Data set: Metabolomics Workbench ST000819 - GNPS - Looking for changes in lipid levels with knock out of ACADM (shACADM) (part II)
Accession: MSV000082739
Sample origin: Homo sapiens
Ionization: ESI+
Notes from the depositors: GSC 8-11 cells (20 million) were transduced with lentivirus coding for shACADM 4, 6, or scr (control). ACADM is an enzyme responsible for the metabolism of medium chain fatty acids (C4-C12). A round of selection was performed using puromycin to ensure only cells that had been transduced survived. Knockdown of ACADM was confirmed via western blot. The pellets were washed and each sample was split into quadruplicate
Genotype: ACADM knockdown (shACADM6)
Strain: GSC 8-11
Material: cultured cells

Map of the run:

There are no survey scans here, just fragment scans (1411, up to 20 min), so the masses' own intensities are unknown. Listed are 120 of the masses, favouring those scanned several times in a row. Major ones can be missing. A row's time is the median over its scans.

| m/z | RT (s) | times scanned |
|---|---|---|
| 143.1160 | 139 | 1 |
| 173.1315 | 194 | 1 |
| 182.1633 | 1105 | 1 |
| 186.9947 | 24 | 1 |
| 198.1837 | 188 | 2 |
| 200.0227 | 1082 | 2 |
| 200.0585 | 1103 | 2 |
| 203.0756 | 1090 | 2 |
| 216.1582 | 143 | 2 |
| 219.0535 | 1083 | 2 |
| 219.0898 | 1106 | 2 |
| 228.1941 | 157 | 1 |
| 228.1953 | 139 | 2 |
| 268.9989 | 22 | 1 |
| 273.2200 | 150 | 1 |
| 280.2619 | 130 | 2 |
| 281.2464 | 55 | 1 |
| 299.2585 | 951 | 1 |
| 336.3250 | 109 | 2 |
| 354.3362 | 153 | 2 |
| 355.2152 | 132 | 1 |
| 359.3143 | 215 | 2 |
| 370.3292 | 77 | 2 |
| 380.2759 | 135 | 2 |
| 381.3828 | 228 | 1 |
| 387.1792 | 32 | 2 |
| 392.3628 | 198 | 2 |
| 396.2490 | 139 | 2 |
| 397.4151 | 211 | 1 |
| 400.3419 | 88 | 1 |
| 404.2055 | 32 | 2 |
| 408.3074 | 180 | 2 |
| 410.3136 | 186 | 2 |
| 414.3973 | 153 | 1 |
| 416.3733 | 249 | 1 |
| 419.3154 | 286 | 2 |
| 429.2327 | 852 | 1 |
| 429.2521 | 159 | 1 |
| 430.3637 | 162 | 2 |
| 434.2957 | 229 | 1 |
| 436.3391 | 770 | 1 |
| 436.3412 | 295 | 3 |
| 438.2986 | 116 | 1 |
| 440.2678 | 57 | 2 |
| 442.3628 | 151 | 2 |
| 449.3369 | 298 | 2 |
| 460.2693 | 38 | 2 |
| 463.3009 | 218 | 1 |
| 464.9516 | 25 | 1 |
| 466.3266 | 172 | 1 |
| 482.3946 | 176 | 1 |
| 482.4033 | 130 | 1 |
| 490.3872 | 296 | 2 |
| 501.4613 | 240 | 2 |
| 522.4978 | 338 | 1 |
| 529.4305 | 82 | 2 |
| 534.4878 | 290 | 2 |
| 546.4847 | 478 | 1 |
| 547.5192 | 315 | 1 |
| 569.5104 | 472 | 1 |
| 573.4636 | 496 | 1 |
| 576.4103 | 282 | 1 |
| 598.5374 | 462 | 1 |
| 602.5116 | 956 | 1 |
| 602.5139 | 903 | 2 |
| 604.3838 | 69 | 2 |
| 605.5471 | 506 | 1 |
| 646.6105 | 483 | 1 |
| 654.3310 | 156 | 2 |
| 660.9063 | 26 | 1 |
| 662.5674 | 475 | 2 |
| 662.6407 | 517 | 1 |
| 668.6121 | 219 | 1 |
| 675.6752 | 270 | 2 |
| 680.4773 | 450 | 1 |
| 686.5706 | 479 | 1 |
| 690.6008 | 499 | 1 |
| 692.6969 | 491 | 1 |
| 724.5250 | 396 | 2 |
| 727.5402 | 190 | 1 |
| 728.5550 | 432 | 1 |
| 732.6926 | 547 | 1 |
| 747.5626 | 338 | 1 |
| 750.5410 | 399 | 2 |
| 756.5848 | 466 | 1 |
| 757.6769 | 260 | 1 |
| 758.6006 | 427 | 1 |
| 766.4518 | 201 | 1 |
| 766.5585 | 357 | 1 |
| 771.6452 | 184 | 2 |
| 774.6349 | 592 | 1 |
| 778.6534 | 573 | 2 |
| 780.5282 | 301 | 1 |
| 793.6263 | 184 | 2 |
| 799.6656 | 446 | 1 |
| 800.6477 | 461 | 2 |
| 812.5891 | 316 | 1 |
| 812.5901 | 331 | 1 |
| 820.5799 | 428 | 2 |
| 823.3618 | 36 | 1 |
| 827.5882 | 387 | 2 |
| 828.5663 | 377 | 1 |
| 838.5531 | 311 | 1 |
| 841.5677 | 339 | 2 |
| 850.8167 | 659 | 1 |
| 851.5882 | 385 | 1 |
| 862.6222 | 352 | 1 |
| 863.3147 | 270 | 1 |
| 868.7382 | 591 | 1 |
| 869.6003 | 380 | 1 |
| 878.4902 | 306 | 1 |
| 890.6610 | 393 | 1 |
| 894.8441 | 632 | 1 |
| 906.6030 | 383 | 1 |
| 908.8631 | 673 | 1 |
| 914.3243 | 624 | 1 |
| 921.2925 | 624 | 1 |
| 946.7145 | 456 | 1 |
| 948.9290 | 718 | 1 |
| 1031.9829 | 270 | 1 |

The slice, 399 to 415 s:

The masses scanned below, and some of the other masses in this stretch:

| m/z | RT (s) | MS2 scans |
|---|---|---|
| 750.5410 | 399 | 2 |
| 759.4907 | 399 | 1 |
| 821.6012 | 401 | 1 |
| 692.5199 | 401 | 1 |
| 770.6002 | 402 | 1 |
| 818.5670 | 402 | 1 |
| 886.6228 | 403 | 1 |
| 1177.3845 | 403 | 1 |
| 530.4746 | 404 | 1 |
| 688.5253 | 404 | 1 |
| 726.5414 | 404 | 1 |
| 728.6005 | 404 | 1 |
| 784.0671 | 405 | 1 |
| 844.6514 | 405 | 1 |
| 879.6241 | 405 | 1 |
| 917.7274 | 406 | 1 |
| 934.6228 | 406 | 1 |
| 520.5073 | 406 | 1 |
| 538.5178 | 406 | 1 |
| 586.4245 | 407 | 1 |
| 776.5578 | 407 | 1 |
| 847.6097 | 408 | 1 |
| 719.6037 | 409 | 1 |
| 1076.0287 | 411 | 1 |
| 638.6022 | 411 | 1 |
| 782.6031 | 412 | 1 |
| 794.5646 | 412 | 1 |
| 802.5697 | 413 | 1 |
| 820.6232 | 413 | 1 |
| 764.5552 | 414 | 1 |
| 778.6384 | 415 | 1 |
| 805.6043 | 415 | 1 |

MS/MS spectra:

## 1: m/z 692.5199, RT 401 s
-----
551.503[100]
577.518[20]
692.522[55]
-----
Tentatively the lipid PE 32:0 (C37H74NO8P, [M+H]+).
Assigned peaks:
  551.503 C35H67O4+
  692.522 C37H75NO8P+ (precursor)

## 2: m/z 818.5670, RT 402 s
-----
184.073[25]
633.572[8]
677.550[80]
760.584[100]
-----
Ion formula probably C47H81NO8P+. Class: Glycerophospholipids.
Assigned peaks:
  184.073 C5H15NO4P+
  677.550 C45H73O4+

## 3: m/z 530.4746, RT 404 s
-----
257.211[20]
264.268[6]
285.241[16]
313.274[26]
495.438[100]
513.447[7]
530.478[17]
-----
diacylglycerol; DG 28:0; C31H60O5; [M+NH4]+. Only the total of carbons and double bonds is known.
Assigned peaks:
  257.211 C15H29O3+
  264.268 C18H34N+
  285.241 C17H33O3+
  313.274 C19H37O3+
  495.438 C31H59O4+ (H2O + NH3 lost)
  513.447 C31H61O5+ (NH3 lost)
  530.478 C31H64NO5+ (precursor)

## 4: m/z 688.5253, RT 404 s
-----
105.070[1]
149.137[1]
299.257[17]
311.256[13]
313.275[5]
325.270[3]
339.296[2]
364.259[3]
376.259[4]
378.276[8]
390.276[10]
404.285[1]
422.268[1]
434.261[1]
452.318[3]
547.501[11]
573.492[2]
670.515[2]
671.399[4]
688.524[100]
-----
Likely formula C38H74NO7P ([M+H]+, ion C38H75NO7P+).
Assigned peaks:
  105.070 C8H9+
  299.257 C18H35O3+
  311.256 C19H35O3+
  313.275 C19H37O3+
  364.259 C18H39NO4P+
  376.259 C19H39NO4P+
  390.276 C20H41NO4P+
  422.268 C20H41NO6P+
  670.515 C38H73NO6P+ (H2O lost)
  688.524 C38H75NO7P+ (precursor)

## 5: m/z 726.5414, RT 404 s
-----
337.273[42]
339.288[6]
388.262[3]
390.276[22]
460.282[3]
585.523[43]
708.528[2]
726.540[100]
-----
[M+H]+ of PE O-36:4, C41H76NO7P.
Assigned peaks:
  337.273 C21H37O3+
  339.288 C21H39O3+
  460.282 C23H43NO6P+
  585.523 C39H69O3+
  708.528 C41H75NO6P+ (H2O lost)
  726.540 C41H77NO7P+ (precursor)

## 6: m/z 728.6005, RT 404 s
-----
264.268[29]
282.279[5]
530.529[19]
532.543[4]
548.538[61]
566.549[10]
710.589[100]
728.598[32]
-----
Likely formula C42H81NO8 ([M+H]+, ion C42H82NO8+).
Assigned peaks:
  264.268 C18H34N+
  282.279 C18H36NO+
  530.529 C36H68NO+
  532.543 C36H70NO+
  548.538 C36H70NO2+
  566.549 C36H72NO3+
  710.589 C42H80NO7+ (H2O lost)
  728.598 C42H82NO8+ (precursor)

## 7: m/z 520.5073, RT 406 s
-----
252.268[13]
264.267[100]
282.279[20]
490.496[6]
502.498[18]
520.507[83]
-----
Ion formula C34H66NO2+; adduct and structure open. Class: Sphingolipids.
Assigned peaks:
  252.268 C17H34N+
  264.267 C18H34N+
  282.279 C18H36NO+
  490.496 C33H64NO+ (CH2O lost)
  502.498 C34H64NO+ (H2O lost)
  520.507 C34H66NO2+ (precursor)

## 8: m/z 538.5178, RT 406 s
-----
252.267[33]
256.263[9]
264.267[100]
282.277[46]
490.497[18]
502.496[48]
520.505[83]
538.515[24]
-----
Cer 18:1;O2/16:0, C34H67NO3, [M+H]+; ceramide by its class-specific fragments. Double-bond positions are not determined.
Assigned peaks:
  252.267 C17H34N+
  256.263 C16H34NO+
  264.267 C18H34N+
  282.277 C18H36NO+
  490.497 C33H64NO+ (CH4O2 lost)
  502.496 C34H64NO+ (2 H2O lost)
  520.505 C34H66NO2+ (H2O lost)
  538.515 C34H68NO3+ (precursor)

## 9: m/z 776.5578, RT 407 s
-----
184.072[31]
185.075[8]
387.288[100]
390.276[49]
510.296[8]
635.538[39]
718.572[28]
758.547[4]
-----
Ion formula C45H79NO7P+; adduct and structure open. Class: Glycerophospholipids.
Assigned peaks:
  184.072 C5H15NO4P+
  387.288 C25H39O3+
  510.296 C27H45NO6P+
  635.538 C43H71O3+
  758.547 C45H77NO6P+ (H2O lost)

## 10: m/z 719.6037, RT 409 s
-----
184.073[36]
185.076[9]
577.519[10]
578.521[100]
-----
[M+H]+ of SM 35:0;O2, C40H83N2O6P.
Assigned peaks:
  184.073 C5H15NO4P+

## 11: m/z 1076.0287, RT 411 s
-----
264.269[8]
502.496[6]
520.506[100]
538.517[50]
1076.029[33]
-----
Appears at about the same time as scan 8, and together they fit one molecule, C34H67NO3, as [M+H]+ there and [2M+H]+ here. So this ion is probably C68H135N2O6+.

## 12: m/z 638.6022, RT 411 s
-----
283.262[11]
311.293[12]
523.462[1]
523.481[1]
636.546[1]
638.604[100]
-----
Ion formula probably C40H80NO4+. This scan alone may not settle the call.
Assigned peaks:
  283.262 C18H35O2+
  311.293 C20H39O2+
  638.604 C40H80NO4+ (precursor)

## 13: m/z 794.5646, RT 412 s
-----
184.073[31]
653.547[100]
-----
Ion formula probably C45H81NO8P+.

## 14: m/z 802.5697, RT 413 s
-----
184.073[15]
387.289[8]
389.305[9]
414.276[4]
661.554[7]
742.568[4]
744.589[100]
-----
Ion formula probably C47H81NO7P+. This scan alone may not settle the call.

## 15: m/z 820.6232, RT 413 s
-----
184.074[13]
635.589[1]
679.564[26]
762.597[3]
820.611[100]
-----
Likely formula C48H86NO7P ([M+H]+, ion C48H87NO7P+).
Assigned peaks:
  184.074 C5H15NO4P+
  762.597 C46H83O6P+•
  820.611 C48H87NO7P+ (precursor)

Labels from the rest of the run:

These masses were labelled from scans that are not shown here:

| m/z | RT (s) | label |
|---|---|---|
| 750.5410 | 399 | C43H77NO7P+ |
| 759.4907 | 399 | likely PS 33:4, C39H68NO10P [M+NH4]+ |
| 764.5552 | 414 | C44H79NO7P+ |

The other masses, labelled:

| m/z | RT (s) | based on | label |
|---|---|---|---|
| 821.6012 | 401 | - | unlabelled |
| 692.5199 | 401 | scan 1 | tentatively PE 32:0, C37H74NO8P [M+H]+ |
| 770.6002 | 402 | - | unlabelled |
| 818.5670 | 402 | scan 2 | tentatively C47H81NO8P+ |
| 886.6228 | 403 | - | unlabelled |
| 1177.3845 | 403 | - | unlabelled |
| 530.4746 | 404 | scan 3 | DG 28:0, C31H60O5 [M+NH4]+ |
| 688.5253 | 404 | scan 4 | probably C38H74NO7P [M+H]+ |
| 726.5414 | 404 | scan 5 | PE O-36:4, C41H76NO7P [M+H]+ |
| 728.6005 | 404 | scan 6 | probably C42H81NO8 [M+H]+ |
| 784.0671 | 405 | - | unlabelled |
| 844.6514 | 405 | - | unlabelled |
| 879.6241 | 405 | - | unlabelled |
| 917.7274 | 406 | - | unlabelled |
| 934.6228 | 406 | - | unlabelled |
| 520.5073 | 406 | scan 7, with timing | probably [M+H-H2O]+ of the molecule that gives 538.5178 (Cer 18:1;O2/16:0) |
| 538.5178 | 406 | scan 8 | Cer 18:1;O2/16:0, C34H67NO3 [M+H]+ |
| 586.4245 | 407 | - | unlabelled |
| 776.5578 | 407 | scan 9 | C45H79NO7P+ |
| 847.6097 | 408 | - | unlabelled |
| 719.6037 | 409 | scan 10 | SM 35:0;O2, C40H83N2O6P [M+H]+ |
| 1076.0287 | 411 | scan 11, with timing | probably [2M+H]+ of the molecule that gives 538.5178 (Cer 18:1;O2/16:0) |
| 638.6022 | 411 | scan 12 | tentatively C40H80NO4+ |
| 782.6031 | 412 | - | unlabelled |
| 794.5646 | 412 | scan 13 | tentatively C45H81NO8P+ |
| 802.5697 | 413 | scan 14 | tentatively C47H81NO7P+ |
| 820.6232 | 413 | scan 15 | probably C48H86NO7P [M+H]+ |
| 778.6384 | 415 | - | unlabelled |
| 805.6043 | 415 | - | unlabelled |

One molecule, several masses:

- At 406 s, 3 masses probably come from one molecule, Cer 18:1;O2/16:0 (C34H67NO3): 538.5178 [M+H]+, 520.5073 [M+H-H2O]+ and 1076.0287 [2M+H]+.